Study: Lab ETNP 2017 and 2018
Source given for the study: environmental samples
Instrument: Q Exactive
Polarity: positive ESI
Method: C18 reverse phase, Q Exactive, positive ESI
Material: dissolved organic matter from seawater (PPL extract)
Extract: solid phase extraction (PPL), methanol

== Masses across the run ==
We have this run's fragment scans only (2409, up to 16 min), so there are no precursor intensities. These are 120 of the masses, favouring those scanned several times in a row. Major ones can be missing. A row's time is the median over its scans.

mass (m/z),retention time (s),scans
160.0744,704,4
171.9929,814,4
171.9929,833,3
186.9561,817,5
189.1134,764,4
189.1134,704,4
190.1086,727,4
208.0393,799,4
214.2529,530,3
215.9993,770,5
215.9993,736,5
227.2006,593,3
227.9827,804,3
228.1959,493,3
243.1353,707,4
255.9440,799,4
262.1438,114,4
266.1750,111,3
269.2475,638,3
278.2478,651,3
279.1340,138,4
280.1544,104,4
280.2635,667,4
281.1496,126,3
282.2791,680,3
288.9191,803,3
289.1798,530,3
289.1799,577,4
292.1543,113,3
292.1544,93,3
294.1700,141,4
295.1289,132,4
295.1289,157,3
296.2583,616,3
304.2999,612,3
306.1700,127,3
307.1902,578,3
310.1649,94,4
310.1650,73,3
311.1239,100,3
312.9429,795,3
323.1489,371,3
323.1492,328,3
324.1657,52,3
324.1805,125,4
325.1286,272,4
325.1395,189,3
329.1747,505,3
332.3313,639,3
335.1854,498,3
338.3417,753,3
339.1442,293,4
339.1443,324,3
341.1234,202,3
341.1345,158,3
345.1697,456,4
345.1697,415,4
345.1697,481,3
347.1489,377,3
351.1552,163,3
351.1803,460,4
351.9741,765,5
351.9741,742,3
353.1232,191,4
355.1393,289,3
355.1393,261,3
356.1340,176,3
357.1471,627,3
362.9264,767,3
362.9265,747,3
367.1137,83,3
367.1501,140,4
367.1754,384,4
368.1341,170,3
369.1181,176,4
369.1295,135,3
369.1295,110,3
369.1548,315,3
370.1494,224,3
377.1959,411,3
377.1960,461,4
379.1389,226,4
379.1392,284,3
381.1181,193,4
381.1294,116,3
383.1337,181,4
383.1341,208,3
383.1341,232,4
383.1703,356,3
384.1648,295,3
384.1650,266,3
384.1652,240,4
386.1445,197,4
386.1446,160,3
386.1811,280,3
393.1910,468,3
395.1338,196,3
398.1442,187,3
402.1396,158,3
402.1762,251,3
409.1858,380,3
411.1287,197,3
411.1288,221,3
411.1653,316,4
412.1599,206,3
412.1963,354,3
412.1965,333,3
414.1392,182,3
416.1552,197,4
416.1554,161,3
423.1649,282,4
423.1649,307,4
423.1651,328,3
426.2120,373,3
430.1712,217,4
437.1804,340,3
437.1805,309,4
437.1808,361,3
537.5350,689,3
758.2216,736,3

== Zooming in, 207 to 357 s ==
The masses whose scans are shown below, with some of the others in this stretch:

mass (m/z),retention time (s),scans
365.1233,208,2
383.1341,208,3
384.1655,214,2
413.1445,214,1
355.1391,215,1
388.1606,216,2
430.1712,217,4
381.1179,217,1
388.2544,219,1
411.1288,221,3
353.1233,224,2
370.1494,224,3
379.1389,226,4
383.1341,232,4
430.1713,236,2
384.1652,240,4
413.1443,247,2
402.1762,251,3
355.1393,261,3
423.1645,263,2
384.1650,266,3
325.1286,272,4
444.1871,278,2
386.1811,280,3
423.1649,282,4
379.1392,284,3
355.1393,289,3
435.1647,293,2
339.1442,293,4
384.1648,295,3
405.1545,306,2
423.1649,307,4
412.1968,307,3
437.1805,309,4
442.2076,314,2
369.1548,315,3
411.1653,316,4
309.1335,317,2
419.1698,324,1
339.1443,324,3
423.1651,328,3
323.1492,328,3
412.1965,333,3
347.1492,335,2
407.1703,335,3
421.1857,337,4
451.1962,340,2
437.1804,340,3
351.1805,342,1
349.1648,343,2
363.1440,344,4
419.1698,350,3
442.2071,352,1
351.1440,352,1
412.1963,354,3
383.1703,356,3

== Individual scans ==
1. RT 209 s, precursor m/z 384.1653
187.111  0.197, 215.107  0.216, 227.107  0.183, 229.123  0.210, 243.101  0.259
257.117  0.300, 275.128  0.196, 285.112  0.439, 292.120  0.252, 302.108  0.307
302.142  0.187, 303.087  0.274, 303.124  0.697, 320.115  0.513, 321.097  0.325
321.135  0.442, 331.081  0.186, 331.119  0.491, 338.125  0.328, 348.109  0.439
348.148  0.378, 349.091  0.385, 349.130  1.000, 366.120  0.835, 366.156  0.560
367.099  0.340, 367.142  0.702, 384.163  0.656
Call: No confident formula. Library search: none.

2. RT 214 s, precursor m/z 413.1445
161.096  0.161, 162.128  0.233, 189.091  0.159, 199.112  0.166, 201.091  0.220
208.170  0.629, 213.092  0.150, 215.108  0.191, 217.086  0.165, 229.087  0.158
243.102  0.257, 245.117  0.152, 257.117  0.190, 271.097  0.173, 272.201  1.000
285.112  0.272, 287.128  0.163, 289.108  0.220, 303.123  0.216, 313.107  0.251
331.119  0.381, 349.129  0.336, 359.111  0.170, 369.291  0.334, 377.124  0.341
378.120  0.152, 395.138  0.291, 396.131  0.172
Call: Ion C19H25O10+, likely [M+H]+ of C19H24O10; structure open.
Peak assignments: m/z 377.124 C19H21O8+ (loss of 2 H2O); m/z 349.129 C18H21O7+ (loss of CH2O2 + H2O); m/z 331.119 C18H19O6+; m/z 313.107 C18H17O5+; m/z 303.123 C17H19O5+ (loss of C2H6O5); m/z 289.108 C16H17O5+ (loss of C3H8O5); m/z 287.128 C17H19O4+ (loss of C2H6O6); m/z 285.112 C17H17O4+; m/z 271.097 C16H15O4+; m/z 257.117 C16H17O3+ (loss of C3H8O7); m/z 245.117 C15H17O3+ (loss of C4H8O7); m/z 243.102 C15H15O3+ (loss of C4H10O7); m/z 229.087 C14H13O3+ (loss of C5H12O7); m/z 217.086 C13H13O3+ (loss of C6H12O7); m/z 215.108 C14H15O2+ (loss of C5H10O8); m/z 201.091 C13H13O2+; m/z 199.112 C14H15O+; m/z 189.091 C12H13O2+; m/z 161.096 C11H13O+

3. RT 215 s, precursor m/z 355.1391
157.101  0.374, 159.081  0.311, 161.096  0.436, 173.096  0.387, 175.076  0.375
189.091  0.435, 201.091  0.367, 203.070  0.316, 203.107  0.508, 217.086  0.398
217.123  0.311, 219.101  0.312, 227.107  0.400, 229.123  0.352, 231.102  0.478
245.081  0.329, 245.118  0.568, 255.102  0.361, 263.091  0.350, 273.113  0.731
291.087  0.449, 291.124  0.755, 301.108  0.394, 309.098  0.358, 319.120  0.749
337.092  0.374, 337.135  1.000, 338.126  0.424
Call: Ion C17H23O8+, likely [M+H]+ of C17H22O8; structure open.
Peak assignments: m/z 301.108 C17H17O5+ (loss of 3 H2O); m/z 291.124 C16H19O5+ (loss of CH2O2 + H2O); m/z 291.087 C15H15O6+; m/z 273.113 C16H17O4+; m/z 263.091 C14H15O5+ (loss of C3H8O3); m/z 255.102 C16H15O3+; m/z 245.118 C15H17O3+ (loss of C2H6O5); m/z 245.081 C14H13O4+; m/z 231.102 C14H15O3+ (loss of C3H8O5); m/z 229.123 C15H17O2+ (loss of C2H6O6); m/z 227.107 C15H15O2+; m/z 219.101 C13H15O3+ (loss of C4H8O5); m/z 217.123 C14H17O2+ (loss of C3H6O6); m/z 217.086 C13H13O3+ (loss of C4H10O5); m/z 203.107 C13H15O2+ (loss of C4H8O6); m/z 203.070 C12H11O3+ (loss of C5H12O5); m/z 201.091 C13H13O2+ (loss of C4H10O6); m/z 189.091 C12H13O2+ (loss of C5H10O6); m/z 175.076 C11H11O2+ (loss of C6H12O6); m/z 173.096 C12H13O+ (loss of C5H10O7); m/z 161.096 C11H13O+ (loss of C6H10O7); m/z 159.081 C11H11O+ (loss of C6H12O7); m/z 157.101 C12H13+ (loss of C5H10O8)

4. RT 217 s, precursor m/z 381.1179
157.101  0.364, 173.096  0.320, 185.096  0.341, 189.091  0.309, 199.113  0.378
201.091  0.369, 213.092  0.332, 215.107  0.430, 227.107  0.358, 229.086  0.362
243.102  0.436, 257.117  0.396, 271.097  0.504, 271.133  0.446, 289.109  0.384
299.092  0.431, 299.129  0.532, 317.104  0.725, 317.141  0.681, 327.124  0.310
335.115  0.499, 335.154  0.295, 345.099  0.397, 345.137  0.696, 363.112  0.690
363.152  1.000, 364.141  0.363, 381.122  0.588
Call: Tentative composition C18H21O9+.
Peak assignments: m/z 381.122 C18H21O9+ precursor; m/z 299.092 C17H15O5+; m/z 271.097 C16H15O4+ (loss of C2H6O5); m/z 257.117 C16H17O3+ (loss of C2H4O6); m/z 243.102 C15H15O3+ (loss of C3H6O6); m/z 229.086 C14H13O3+ (loss of C4H8O6); m/z 227.107 C15H15O2+ (loss of C3H6O7); m/z 215.107 C14H15O2+ (loss of C4H6O7); m/z 213.092 C14H13O2+ (loss of C4H8O7); m/z 201.091 C13H13O2+ (loss of C5H8O7); m/z 199.113 C14H15O+ (loss of C4H6O8); m/z 189.091 C12H13O2+ (loss of C6H8O7); m/z 185.096 C13H13O+ (loss of C5H8O8); m/z 173.096 C12H13O+; m/z 157.101 C12H13+

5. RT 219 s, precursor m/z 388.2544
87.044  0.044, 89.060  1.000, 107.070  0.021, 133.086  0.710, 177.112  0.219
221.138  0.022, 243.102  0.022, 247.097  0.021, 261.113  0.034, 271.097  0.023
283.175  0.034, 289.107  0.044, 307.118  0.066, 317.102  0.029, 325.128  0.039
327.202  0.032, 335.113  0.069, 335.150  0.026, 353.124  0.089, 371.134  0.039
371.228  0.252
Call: Likely Octaethylene glycol, OCCOCCOCCOCCOCCOCCOCCOCCO (C16H34O9, [M+NH4]+). Likely class: Organooxygen compounds.
Peak assignments: m/z 371.228 C16H35O9+ (loss of NH3); m/z 177.112 C8H17O4+ from *CCOCCOCCOCCO; m/z 133.086 C6H13O3+ from *CCOCCOCCO; m/z 89.060 C4H9O2+ from *CCOCCO; m/z 87.044 C4H7O2+
Ranked candidates for C16H34O9 [M+NH4]+: Octaethylene glycol, OCCOCCOCCOCCOCCOCCOCCOCCO 88%; other 12%

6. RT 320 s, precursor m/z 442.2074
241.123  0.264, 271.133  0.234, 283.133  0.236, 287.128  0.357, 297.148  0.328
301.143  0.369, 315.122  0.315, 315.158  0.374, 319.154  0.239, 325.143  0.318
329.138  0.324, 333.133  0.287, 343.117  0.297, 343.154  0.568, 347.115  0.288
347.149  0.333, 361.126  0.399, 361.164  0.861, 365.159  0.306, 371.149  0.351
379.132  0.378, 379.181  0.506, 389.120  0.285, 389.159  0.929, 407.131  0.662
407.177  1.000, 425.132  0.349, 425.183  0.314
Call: Ion C21H32NO9+, likely [M+NH4]+ of C21H28O9; structure open.
Peak assignments: m/z 389.159 C21H25O7+ (loss of 2 H2O + NH3); m/z 371.149 C21H23O6+; m/z 365.159 C19H25O7+ (loss of C2H7NO2); m/z 361.164 C20H25O6+; m/z 347.149 C19H23O6+; m/z 343.154 C20H23O5+; m/z 333.133 C18H21O6+; m/z 329.138 C19H21O5+; m/z 325.143 C20H21O4+; m/z 319.154 C18H23O5+ (loss of C3H9NO4); m/z 315.158 C19H23O4+; m/z 315.122 C18H19O5+; m/z 301.143 C18H21O4+; m/z 297.148 C19H21O3+; m/z 283.133 C18H19O3+; m/z 241.123 C16H17O2+

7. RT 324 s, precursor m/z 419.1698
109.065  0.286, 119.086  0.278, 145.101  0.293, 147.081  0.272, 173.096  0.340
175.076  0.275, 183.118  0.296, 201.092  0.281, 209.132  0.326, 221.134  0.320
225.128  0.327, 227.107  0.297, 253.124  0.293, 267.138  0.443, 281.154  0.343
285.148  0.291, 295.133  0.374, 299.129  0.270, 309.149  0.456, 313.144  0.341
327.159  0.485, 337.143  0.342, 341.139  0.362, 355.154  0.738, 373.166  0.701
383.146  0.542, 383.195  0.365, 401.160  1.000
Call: Neutral losses: H2O to 401.160, CH2O2 + H2O to 355.154. Small ions: 145.101 C11H13+, 119.086 C9H11+, 109.065 C7H9O+. No confident formula. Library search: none.

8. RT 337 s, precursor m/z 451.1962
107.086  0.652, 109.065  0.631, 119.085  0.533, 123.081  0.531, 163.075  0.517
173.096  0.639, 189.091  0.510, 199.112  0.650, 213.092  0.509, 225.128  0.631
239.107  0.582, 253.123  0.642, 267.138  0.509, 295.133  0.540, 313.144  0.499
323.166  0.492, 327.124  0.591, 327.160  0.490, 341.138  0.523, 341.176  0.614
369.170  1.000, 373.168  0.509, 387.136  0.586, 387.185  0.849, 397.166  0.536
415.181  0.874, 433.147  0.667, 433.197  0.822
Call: Tentative composition C23H31O9+. This scan alone may not settle the call.
Peak assignments: m/z 397.166 C23H25O6+ (loss of 3 H2O); m/z 369.170 C22H25O5+; m/z 341.176 C21H25O4+ (loss of C2H6O5); m/z 341.138 C20H21O5+; m/z 327.160 C20H23O4+ (loss of C3H8O5); m/z 313.144 C19H21O4+ (loss of C4H10O5); m/z 267.138 C18H19O2+ (loss of C5H12O7); m/z 253.123 C17H17O2+ (loss of C6H14O7); m/z 239.107 C16H15O2+; m/z 225.128 C16H17O+; m/z 213.092 C14H13O2+; m/z 199.112 C14H15O+; m/z 189.091 C12H13O2+; m/z 173.096 C12H13O+; m/z 163.075 C10H11O2+; m/z 123.081 C8H11O+; m/z 119.085 C9H11+; m/z 109.065 C7H9O+; m/z 107.086 C8H11+

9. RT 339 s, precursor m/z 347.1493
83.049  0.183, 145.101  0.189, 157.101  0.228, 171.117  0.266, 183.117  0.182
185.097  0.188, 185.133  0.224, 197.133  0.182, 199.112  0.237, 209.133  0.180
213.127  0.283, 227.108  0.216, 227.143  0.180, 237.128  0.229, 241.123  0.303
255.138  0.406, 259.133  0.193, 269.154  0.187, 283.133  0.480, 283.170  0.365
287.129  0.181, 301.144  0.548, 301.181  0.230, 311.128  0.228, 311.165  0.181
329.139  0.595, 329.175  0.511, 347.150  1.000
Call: Ion C19H23O6+, likely [M+H]+ of C19H22O6; structure open.
Peak assignments: m/z 347.150 C19H23O6+ precursor; m/z 329.139 C19H21O5+ (loss of H2O); m/z 311.128 C19H19O4+ (loss of 2 H2O); m/z 301.144 C18H21O4+ (loss of CH2O2); m/z 283.133 C18H19O3+ (loss of CH2O2 + H2O); m/z 269.154 C18H21O2+ (loss of CH2O4); m/z 259.133 C16H19O3+ (loss of C3H4O3); m/z 255.138 C17H19O2+ (loss of C2H4O4); m/z 241.123 C16H17O2+ (loss of C3H6O4); m/z 237.128 C17H17O+ (loss of C2H6O5); m/z 227.143 C16H19O+ (loss of C3H4O5); m/z 227.108 C15H15O2+ (loss of C4H8O4); m/z 213.127 C15H17O+ (loss of C4H6O5); m/z 209.133 C16H17+ (loss of C3H6O6); m/z 199.112 C14H15O+ (loss of C5H8O5); m/z 197.133 C15H17+ (loss of C4H6O6); m/z 185.133 C14H17+ (loss of C5H6O6); m/z 185.097 C13H13O+ (loss of C6H10O5); m/z 183.117 C14H15+ (loss of C5H8O6); m/z 171.117 C13H15+ (loss of C6H8O6); m/z 157.101 C12H13+ (loss of C7H10O6); m/z 145.101 C11H13+; m/z 83.049 C5H7O+
Ranked candidates for C19H22O6 [M+H]+: Gibberellic acid, C=C1CC23CC1(O)CCC2C12C=CC(O)C(C)(C(=O)O1)C2C3C(=O)O 8%; Ponalactone A, CC(C)C1OC(=O)C=C2C1=CC1OC(=O)C3(C)C(O)C4OC4C2(C)C13 6%; other 86%

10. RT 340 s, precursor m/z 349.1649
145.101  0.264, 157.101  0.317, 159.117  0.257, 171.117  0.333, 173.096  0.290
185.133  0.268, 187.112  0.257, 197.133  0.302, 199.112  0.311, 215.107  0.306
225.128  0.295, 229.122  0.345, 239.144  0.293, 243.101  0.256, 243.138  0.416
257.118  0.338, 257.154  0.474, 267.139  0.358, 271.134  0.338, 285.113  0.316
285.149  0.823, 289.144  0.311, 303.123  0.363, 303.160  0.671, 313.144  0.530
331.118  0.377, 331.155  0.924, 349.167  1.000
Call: Ion C19H25O6+, likely [M+H]+ of C19H24O6; structure open.
Peak assignments: m/z 349.167 C19H25O6+ precursor; m/z 313.144 C19H21O4+ (loss of 2 H2O); m/z 303.160 C18H23O4+ (loss of CH2O2); m/z 303.123 C17H19O5+ (loss of C2H6O); m/z 289.144 C17H21O4+ (loss of C2H4O2); m/z 285.149 C18H21O3+ (loss of CH2O2 + H2O); m/z 285.113 C17H17O4+; m/z 271.134 C17H19O3+ (loss of C2H6O3); m/z 267.139 C18H19O2+; m/z 257.154 C17H21O2+ (loss of C2H4O4); m/z 257.118 C16H17O3+ (loss of C3H8O3); m/z 243.138 C16H19O2+ (loss of C3H6O4); m/z 243.101 C15H15O3+ (loss of C4H10O3); m/z 239.144 C17H19O+ (loss of C2H6O5); m/z 229.122 C15H17O2+ (loss of C4H8O4); m/z 225.128 C16H17O+ (loss of C3H8O5); m/z 215.107 C14H15O2+ (loss of C5H10O4); m/z 199.112 C14H15O+ (loss of C5H10O5); m/z 197.133 C15H17+ (loss of C4H8O6); m/z 187.112 C13H15O+ (loss of C6H10O5); m/z 185.133 C14H17+ (loss of C5H8O6); m/z 173.096 C12H13O+ (loss of C7H12O5); m/z 171.117 C13H15+ (loss of C6H10O6); m/z 159.117 C12H15+ (loss of C7H10O6); m/z 157.101 C12H13+ (loss of C7H12O6); m/z 145.101 C11H13+

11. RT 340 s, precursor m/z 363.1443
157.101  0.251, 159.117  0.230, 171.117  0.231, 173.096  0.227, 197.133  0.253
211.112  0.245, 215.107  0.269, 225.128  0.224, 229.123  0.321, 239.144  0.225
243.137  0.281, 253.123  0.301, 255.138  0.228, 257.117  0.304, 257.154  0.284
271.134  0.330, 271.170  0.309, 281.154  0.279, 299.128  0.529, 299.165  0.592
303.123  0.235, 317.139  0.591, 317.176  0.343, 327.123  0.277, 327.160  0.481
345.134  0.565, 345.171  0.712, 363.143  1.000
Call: Ion C19H23O7+, likely [M+H]+ of C19H22O7; structure open.
Peak assignments: m/z 363.143 C19H23O7+ precursor; m/z 345.134 C19H21O6+ (loss of H2O); m/z 327.123 C19H19O5+ (loss of 2 H2O); m/z 317.139 C18H21O5+ (loss of CH2O2); m/z 303.123 C17H19O5+ (loss of C2H4O2); m/z 299.128 C18H19O4+ (loss of CH2O2 + H2O); m/z 271.134 C17H19O3+ (loss of C2H4O4); m/z 257.154 C17H21O2+ (loss of C2H2O5); m/z 257.117 C16H17O3+ (loss of C3H6O4); m/z 255.138 C17H19O2+ (loss of C2H4O5); m/z 253.123 C17H17O2+ (loss of C2H6O5); m/z 243.137 C16H19O2+ (loss of C3H4O5); m/z 239.144 C17H19O+ (loss of C2H4O6); m/z 229.123 C15H17O2+ (loss of C4H6O5); m/z 225.128 C16H17O+ (loss of C3H6O6); m/z 215.107 C14H15O2+ (loss of C5H8O5); m/z 211.112 C15H15O+ (loss of C4H8O6); m/z 197.133 C15H17+ (loss of C4H6O7); m/z 173.096 C12H13O+ (loss of C7H10O6); m/z 171.117 C13H15+ (loss of C6H8O7); m/z 159.117 C12H15+; m/z 157.101 C12H13+

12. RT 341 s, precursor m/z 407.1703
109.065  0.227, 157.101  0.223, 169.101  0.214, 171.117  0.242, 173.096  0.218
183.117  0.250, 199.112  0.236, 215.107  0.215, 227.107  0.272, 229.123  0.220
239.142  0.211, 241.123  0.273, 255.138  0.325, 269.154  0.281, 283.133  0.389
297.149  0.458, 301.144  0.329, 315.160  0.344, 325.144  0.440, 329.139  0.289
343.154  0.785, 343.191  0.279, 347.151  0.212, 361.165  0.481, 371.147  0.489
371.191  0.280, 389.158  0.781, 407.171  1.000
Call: Ion C21H27O8+, likely [M+H]+ of C21H26O8; structure open.
Peak assignments: m/z 407.171 C21H27O8+ precursor; m/z 389.158 C21H25O7+ (loss of H2O); m/z 361.165 C20H25O6+ (loss of CH2O2); m/z 343.154 C20H23O5+ (loss of CH2O2 + H2O); m/z 329.139 C19H21O5+ (loss of C2H6O3); m/z 325.144 C20H21O4+; m/z 315.160 C19H23O4+ (loss of C2H4O4); m/z 301.144 C18H21O4+ (loss of C3H6O4); m/z 297.149 C19H21O3+ (loss of C2H6O5); m/z 283.133 C18H19O3+ (loss of C3H8O5); m/z 269.154 C18H21O2+ (loss of C3H6O6); m/z 255.138 C17H19O2+ (loss of C4H8O6); m/z 241.123 C16H17O2+ (loss of C5H10O6); m/z 239.142 C17H19O+ (loss of C4H8O7); m/z 229.123 C15H17O2+ (loss of C6H10O6); m/z 227.107 C15H15O2+ (loss of C6H12O6); m/z 215.107 C14H15O2+ (loss of C7H12O6); m/z 199.112 C14H15O+; m/z 183.117 C14H15+; m/z 173.096 C12H13O+; m/z 171.117 C13H15+; m/z 169.101 C13H13+; m/z 157.101 C12H13+; m/z 109.065 C7H9O+

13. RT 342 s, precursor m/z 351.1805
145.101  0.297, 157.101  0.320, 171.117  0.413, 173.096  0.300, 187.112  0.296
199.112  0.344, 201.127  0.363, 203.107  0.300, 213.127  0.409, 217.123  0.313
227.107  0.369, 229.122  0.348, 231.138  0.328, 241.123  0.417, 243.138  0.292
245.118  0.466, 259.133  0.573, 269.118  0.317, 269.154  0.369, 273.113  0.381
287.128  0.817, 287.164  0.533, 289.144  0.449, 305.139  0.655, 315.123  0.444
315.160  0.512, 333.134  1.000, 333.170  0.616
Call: Ion C19H27O6+, likely [M+H]+ of C19H26O6; structure open.
Peak assignments: m/z 333.170 C19H25O5+ (loss of H2O); m/z 315.160 C19H23O4+ (loss of 2 H2O); m/z 305.139 C17H21O5+ (loss of C2H6O); m/z 289.144 C17H21O4+ (loss of C2H6O2); m/z 287.164 C18H23O3+ (loss of CH2O2 + H2O); m/z 287.128 C17H19O4+; m/z 273.113 C16H17O4+; m/z 269.154 C18H21O2+; m/z 269.118 C17H17O3+; m/z 259.133 C16H19O3+ (loss of C3H8O3); m/z 245.118 C15H17O3+ (loss of C4H10O3); m/z 243.138 C16H19O2+ (loss of C3H8O4); m/z 241.123 C16H17O2+; m/z 231.138 C15H19O2+ (loss of C4H8O4); m/z 229.122 C15H17O2+ (loss of C4H10O4); m/z 217.123 C14H17O2+ (loss of C5H10O4); m/z 213.127 C15H17O+ (loss of C4H10O5); m/z 203.107 C13H15O2+ (loss of C6H12O4); m/z 201.127 C14H17O+ (loss of C5H10O5); m/z 199.112 C14H15O+ (loss of C5H12O5); m/z 187.112 C13H15O+ (loss of C6H12O5); m/z 173.096 C12H13O+ (loss of C7H14O5); m/z 171.117 C13H15+ (loss of C6H12O6); m/z 157.101 C12H13+ (loss of C7H14O6); m/z 145.101 C11H13+

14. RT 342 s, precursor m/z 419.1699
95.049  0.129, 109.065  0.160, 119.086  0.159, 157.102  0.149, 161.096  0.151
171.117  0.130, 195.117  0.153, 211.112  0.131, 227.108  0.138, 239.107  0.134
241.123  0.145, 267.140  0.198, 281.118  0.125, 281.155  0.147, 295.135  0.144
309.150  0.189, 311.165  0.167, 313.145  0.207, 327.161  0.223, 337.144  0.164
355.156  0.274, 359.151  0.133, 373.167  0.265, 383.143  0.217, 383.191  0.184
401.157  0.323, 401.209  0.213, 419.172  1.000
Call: Composition C22H27O8+; not identified further.
Peak assignments: m/z 419.172 C22H27O8+ precursor; m/z 337.144 C21H21O4+; m/z 281.118 C18H17O3+ (loss of C4H10O5); m/z 241.123 C16H17O2+ (loss of C6H10O6); m/z 239.107 C16H15O2+ (loss of C6H12O6); m/z 227.108 C15H15O2+ (loss of C7H12O6); m/z 211.112 C15H15O+; m/z 195.117 C15H15+; m/z 171.117 C13H15+; m/z 161.096 C11H13O+; m/z 157.102 C12H13+; m/z 119.086 C9H11+; m/z 109.065 C7H9O+; m/z 95.049 C6H7O+

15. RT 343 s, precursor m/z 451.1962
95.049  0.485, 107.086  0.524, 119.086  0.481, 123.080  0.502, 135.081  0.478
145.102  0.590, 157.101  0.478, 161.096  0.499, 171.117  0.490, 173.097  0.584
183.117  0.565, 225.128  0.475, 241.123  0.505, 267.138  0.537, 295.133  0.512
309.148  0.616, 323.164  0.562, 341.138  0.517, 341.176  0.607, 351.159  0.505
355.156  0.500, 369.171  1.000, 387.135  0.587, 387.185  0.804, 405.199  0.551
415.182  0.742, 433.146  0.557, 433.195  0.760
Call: Ion C23H31O9+, likely [M+H]+ of C23H30O9; structure open. This scan alone may not settle the call.
Peak assignments: m/z 369.171 C22H25O5+; m/z 351.159 C22H23O4+; m/z 341.138 C20H21O5+; m/z 323.164 C21H23O3+; m/z 309.148 C20H21O3+; m/z 267.138 C18H19O2+ (loss of C5H12O7); m/z 241.123 C16H17O2+; m/z 225.128 C16H17O+; m/z 183.117 C14H15+; m/z 173.097 C12H13O+; m/z 171.117 C13H15+; m/z 161.096 C11H13O+; m/z 157.101 C12H13+; m/z 145.102 C11H13+; m/z 135.081 C9H11O+; m/z 123.080 C8H11O+; m/z 119.086 C9H11+; m/z 107.086 C8H11+; m/z 95.049 C6H7O+

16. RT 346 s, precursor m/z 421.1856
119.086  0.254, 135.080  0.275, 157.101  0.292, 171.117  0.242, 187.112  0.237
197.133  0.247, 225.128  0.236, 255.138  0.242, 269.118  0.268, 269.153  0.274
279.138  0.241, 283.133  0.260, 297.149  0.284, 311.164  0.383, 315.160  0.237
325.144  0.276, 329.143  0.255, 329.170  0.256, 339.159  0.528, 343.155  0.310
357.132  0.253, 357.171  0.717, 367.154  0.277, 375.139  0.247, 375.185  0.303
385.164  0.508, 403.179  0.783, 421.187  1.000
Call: Ion C22H29O8+, likely [M+H]+ of C22H28O8; structure open.
Peak assignments: m/z 421.187 C22H29O8+ precursor; m/z 385.164 C22H25O6+ (loss of 2 H2O); m/z 367.154 C22H23O5+ (loss of 3 H2O); m/z 357.171 C21H25O5+ (loss of CH2O2 + H2O); m/z 343.155 C20H23O5+ (loss of C2H6O3); m/z 339.159 C21H23O4+; m/z 325.144 C20H21O4+; m/z 315.160 C19H23O4+ (loss of C3H6O4); m/z 311.164 C20H23O3+ (loss of C2H6O5); m/z 297.149 C19H21O3+ (loss of C3H8O5); m/z 283.133 C18H19O3+ (loss of C4H10O5); m/z 279.138 C19H19O2+; m/z 269.118 C17H17O3+ (loss of C5H12O5); m/z 255.138 C17H19O2+ (loss of C5H10O6); m/z 225.128 C16H17O+ (loss of C6H12O7); m/z 197.133 C15H17+; m/z 187.112 C13H15O+; m/z 171.117 C13H15+; m/z 157.101 C12H13+; m/z 135.080 C9H11O+; m/z 119.086 C9H11+

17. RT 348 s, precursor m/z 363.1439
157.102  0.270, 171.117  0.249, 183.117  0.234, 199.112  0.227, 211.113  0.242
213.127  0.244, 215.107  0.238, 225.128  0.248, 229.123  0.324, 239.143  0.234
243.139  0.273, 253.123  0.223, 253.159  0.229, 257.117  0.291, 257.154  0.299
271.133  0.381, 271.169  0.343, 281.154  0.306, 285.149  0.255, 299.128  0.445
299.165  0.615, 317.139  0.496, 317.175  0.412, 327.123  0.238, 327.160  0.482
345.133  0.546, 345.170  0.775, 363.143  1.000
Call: Ion C19H23O7+, likely [M+H]+ of C19H22O7; structure open.
Peak assignments: m/z 363.143 C19H23O7+ precursor; m/z 345.133 C19H21O6+ (loss of H2O); m/z 327.123 C19H19O5+ (loss of 2 H2O); m/z 317.139 C18H21O5+ (loss of CH2O2); m/z 299.128 C18H19O4+ (loss of CH2O2 + H2O); m/z 285.149 C18H21O3+ (loss of CH2O4); m/z 271.133 C17H19O3+ (loss of C2H4O4); m/z 257.154 C17H21O2+ (loss of C2H2O5); m/z 257.117 C16H17O3+ (loss of C3H6O4); m/z 253.123 C17H17O2+ (loss of C2H6O5); m/z 243.139 C16H19O2+ (loss of C3H4O5); m/z 239.143 C17H19O+ (loss of C2H4O6); m/z 229.123 C15H17O2+ (loss of C4H6O5); m/z 225.128 C16H17O+ (loss of C3H6O6); m/z 215.107 C14H15O2+ (loss of C5H8O5); m/z 213.127 C15H17O+ (loss of C4H6O6); m/z 211.113 C15H15O+ (loss of C4H8O6); m/z 199.112 C14H15O+ (loss of C5H8O6); m/z 183.117 C14H15+ (loss of C5H8O7); m/z 171.117 C13H15+ (loss of C6H8O7); m/z 157.102 C12H13+

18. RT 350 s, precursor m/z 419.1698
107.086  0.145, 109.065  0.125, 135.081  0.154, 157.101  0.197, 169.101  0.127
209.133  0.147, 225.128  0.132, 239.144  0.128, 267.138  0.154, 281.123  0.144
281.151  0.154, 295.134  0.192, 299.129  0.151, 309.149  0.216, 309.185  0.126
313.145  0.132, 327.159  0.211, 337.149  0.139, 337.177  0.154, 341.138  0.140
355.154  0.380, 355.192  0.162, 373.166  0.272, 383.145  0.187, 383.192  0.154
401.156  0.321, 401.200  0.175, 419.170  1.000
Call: Tentative composition C22H27O8+.
Peak assignments: m/z 419.170 C22H27O8+ precursor; m/z 373.166 C21H25O6+ (loss of CH2O2); m/z 355.154 C21H23O5+ (loss of CH2O2 + H2O); m/z 341.138 C20H21O5+ (loss of C2H6O3); m/z 327.159 C20H23O4+ (loss of C2H4O4); m/z 313.145 C19H21O4+ (loss of C3H6O4); m/z 309.149 C20H21O3+ (loss of C2H6O5); m/z 299.129 C18H19O4+ (loss of C4H8O4); m/z 295.134 C19H19O3+ (loss of C3H8O5); m/z 281.123 C11H21O8+ (loss of C11H6); m/z 267.138 C18H19O2+ (loss of C4H8O6); m/z 239.144 C17H19O+ (loss of C5H8O7); m/z 225.128 C16H17O+ (loss of C6H10O7); m/z 209.133 C16H17+; m/z 169.101 C13H13+; m/z 157.101 C12H13+; m/z 135.081 C9H11O+; m/z 109.065 C7H9O+; m/z 107.086 C8H11+

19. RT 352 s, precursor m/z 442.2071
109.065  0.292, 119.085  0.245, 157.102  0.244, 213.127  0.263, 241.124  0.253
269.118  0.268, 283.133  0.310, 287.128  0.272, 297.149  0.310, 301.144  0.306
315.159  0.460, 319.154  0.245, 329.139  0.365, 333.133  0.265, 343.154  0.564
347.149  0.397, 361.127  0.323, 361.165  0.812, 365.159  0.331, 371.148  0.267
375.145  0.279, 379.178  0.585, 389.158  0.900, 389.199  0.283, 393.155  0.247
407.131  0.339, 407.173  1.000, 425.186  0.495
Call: Ion C21H32NO9+, likely [M+NH4]+ of C21H28O9; structure open.
Peak assignments: m/z 393.155 C20H25O8+; m/z 375.145 C20H23O7+; m/z 365.159 C19H25O7+ (loss of C2H7NO2); m/z 361.165 C20H25O6+; m/z 361.127 C19H21O7+; m/z 347.149 C19H23O6+; m/z 343.154 C20H23O5+; m/z 333.133 C18H21O6+; m/z 329.139 C19H21O5+; m/z 319.154 C18H23O5+ (loss of C3H9NO4); m/z 315.159 C19H23O4+; m/z 301.144 C18H21O4+; m/z 297.149 C19H21O3+; m/z 283.133 C18H19O3+; m/z 213.127 C15H17O+; m/z 157.102 C12H13+; m/z 119.085 C9H11+; m/z 109.065 C7H9O+

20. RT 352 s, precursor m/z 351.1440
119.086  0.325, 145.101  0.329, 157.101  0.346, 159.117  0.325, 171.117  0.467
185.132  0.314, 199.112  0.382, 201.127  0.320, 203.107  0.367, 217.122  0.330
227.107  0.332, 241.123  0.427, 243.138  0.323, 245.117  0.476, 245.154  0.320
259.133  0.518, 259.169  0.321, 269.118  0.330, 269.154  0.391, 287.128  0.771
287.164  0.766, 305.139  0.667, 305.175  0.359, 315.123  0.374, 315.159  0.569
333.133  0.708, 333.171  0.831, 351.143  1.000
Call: Ion C18H23O7+, likely [M+H]+ of C18H22O7; structure open.
Peak assignments: m/z 351.143 C18H23O7+ precursor; m/z 333.133 C18H21O6+ (loss of H2O); m/z 315.123 C18H19O5+ (loss of 2 H2O); m/z 305.139 C17H21O5+ (loss of CH2O2); m/z 287.128 C17H19O4+ (loss of CH2O2 + H2O); m/z 269.118 C17H17O3+; m/z 259.133 C16H19O3+ (loss of C2H4O4); m/z 245.154 C16H21O2+ (loss of C2H2O5); m/z 245.117 C15H17O3+ (loss of C3H6O4); m/z 243.138 C16H19O2+ (loss of C2H4O5); m/z 241.123 C16H17O2+ (loss of C2H6O5); m/z 227.107 C15H15O2+ (loss of C3H8O5); m/z 217.122 C14H17O2+ (loss of C4H6O5); m/z 203.107 C13H15O2+ (loss of C5H8O5); m/z 201.127 C14H17O+ (loss of C4H6O6); m/z 199.112 C14H15O+ (loss of C4H8O6); m/z 185.132 C14H17+ (loss of C4H6O7); m/z 171.117 C13H15+ (loss of C5H8O7); m/z 159.117 C12H15+ (loss of C6H8O7); m/z 157.101 C12H13+ (loss of C6H10O7); m/z 145.101 C11H13+; m/z 119.086 C9H11+

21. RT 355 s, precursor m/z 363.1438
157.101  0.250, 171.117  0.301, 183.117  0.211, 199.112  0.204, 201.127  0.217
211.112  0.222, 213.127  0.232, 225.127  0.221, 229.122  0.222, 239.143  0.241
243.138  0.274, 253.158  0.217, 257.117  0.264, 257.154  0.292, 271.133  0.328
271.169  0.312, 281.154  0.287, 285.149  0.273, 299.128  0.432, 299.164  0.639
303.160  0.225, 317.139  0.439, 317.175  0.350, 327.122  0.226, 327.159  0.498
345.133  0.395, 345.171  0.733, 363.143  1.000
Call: Ion C19H23O7+, likely [M+H]+ of C19H22O7; structure open.
Peak assignments: m/z 363.143 C19H23O7+ precursor; m/z 345.133 C19H21O6+ (loss of H2O); m/z 327.122 C19H19O5+ (loss of 2 H2O); m/z 317.139 C18H21O5+ (loss of CH2O2); m/z 299.128 C18H19O4+ (loss of CH2O2 + H2O); m/z 285.149 C18H21O3+ (loss of CH2O4); m/z 271.133 C17H19O3+ (loss of C2H4O4); m/z 257.154 C17H21O2+ (loss of C2H2O5); m/z 257.117 C16H17O3+ (loss of C3H6O4); m/z 243.138 C16H19O2+ (loss of C3H4O5); m/z 239.143 C17H19O+ (loss of C2H4O6); m/z 229.122 C15H17O2+ (loss of C4H6O5); m/z 225.127 C16H17O+ (loss of C3H6O6); m/z 213.127 C15H17O+ (loss of C4H6O6); m/z 211.112 C15H15O+ (loss of C4H8O6); m/z 201.127 C14H17O+ (loss of C5H6O6); m/z 199.112 C14H15O+ (loss of C5H8O6); m/z 183.117 C14H15+ (loss of C5H8O7); m/z 171.117 C13H15+ (loss of C6H8O7); m/z 157.101 C12H13+

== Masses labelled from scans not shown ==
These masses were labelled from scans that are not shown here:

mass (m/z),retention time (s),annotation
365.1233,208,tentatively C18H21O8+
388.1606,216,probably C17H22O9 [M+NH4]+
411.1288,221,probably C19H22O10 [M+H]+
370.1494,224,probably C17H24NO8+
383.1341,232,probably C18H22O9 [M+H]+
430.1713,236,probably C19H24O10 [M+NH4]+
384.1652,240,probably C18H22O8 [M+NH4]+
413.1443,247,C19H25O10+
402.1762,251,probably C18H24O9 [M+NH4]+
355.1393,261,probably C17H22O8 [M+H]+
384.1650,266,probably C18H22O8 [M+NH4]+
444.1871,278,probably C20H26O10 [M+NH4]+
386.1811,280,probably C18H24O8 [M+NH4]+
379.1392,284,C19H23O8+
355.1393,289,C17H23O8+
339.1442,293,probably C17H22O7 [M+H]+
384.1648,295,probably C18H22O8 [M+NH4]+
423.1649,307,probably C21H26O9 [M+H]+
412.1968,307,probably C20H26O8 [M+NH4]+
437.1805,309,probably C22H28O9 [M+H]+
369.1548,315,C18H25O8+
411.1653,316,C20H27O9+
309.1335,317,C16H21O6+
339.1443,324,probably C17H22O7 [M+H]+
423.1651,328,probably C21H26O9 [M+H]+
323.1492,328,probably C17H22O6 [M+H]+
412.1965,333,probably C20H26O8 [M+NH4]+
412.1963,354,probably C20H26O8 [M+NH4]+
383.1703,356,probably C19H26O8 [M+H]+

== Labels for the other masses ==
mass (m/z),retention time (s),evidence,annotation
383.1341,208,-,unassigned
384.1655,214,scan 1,unassigned
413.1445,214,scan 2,probably C19H24O10 [M+H]+
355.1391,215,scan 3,probably C17H22O8 [M+H]+
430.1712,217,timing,probably [M+NH4]+ of the molecule that gives 413.1445 (C19H24O10)
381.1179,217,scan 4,tentatively C18H21O9+
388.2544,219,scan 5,"likely Octaethylene glycol, C16H34O9 [M+NH4]+, usually a lab contaminant"
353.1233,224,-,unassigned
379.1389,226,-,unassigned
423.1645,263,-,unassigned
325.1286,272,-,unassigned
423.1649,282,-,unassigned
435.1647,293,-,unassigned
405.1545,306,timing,probably [M+H-H2O]+ of the molecule that gives 423.1649 (C21H26O9)
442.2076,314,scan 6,probably C21H28O9 [M+NH4]+
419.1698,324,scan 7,unassigned
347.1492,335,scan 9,probably C19H22O6 [M+H]+
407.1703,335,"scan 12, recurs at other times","probably C21H26O8 [M+H]+ (perhaps background, or a peak's tail)"
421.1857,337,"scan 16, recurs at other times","probably C22H28O8 [M+H]+ (perhaps background, or a peak's tail)"
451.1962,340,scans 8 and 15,probably C23H30O9 [M+H]+
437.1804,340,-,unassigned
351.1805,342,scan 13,probably C19H26O6 [M+H]+
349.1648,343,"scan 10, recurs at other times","probably C19H24O6 [M+H]+ (perhaps background, or a peak's tail)"
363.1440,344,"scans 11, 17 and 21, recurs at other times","probably C19H22O7 [M+H]+ (perhaps background, or a peak's tail)"
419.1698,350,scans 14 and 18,C22H27O8+
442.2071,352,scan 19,probably C21H28O9 [M+NH4]+
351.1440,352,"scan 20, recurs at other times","probably C18H22O7 [M+H]+ (perhaps background, or a peak's tail)"

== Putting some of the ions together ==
- At 214 s, 2 masses probably come from one molecule, C19H24O10: 413.1445 [M+H]+ and 430.1712 [M+NH4]+.
- At 307 s, 2 masses probably come from one molecule, C21H26O9: 423.1649 [M+H]+ and 405.1545 [M+H-H2O]+.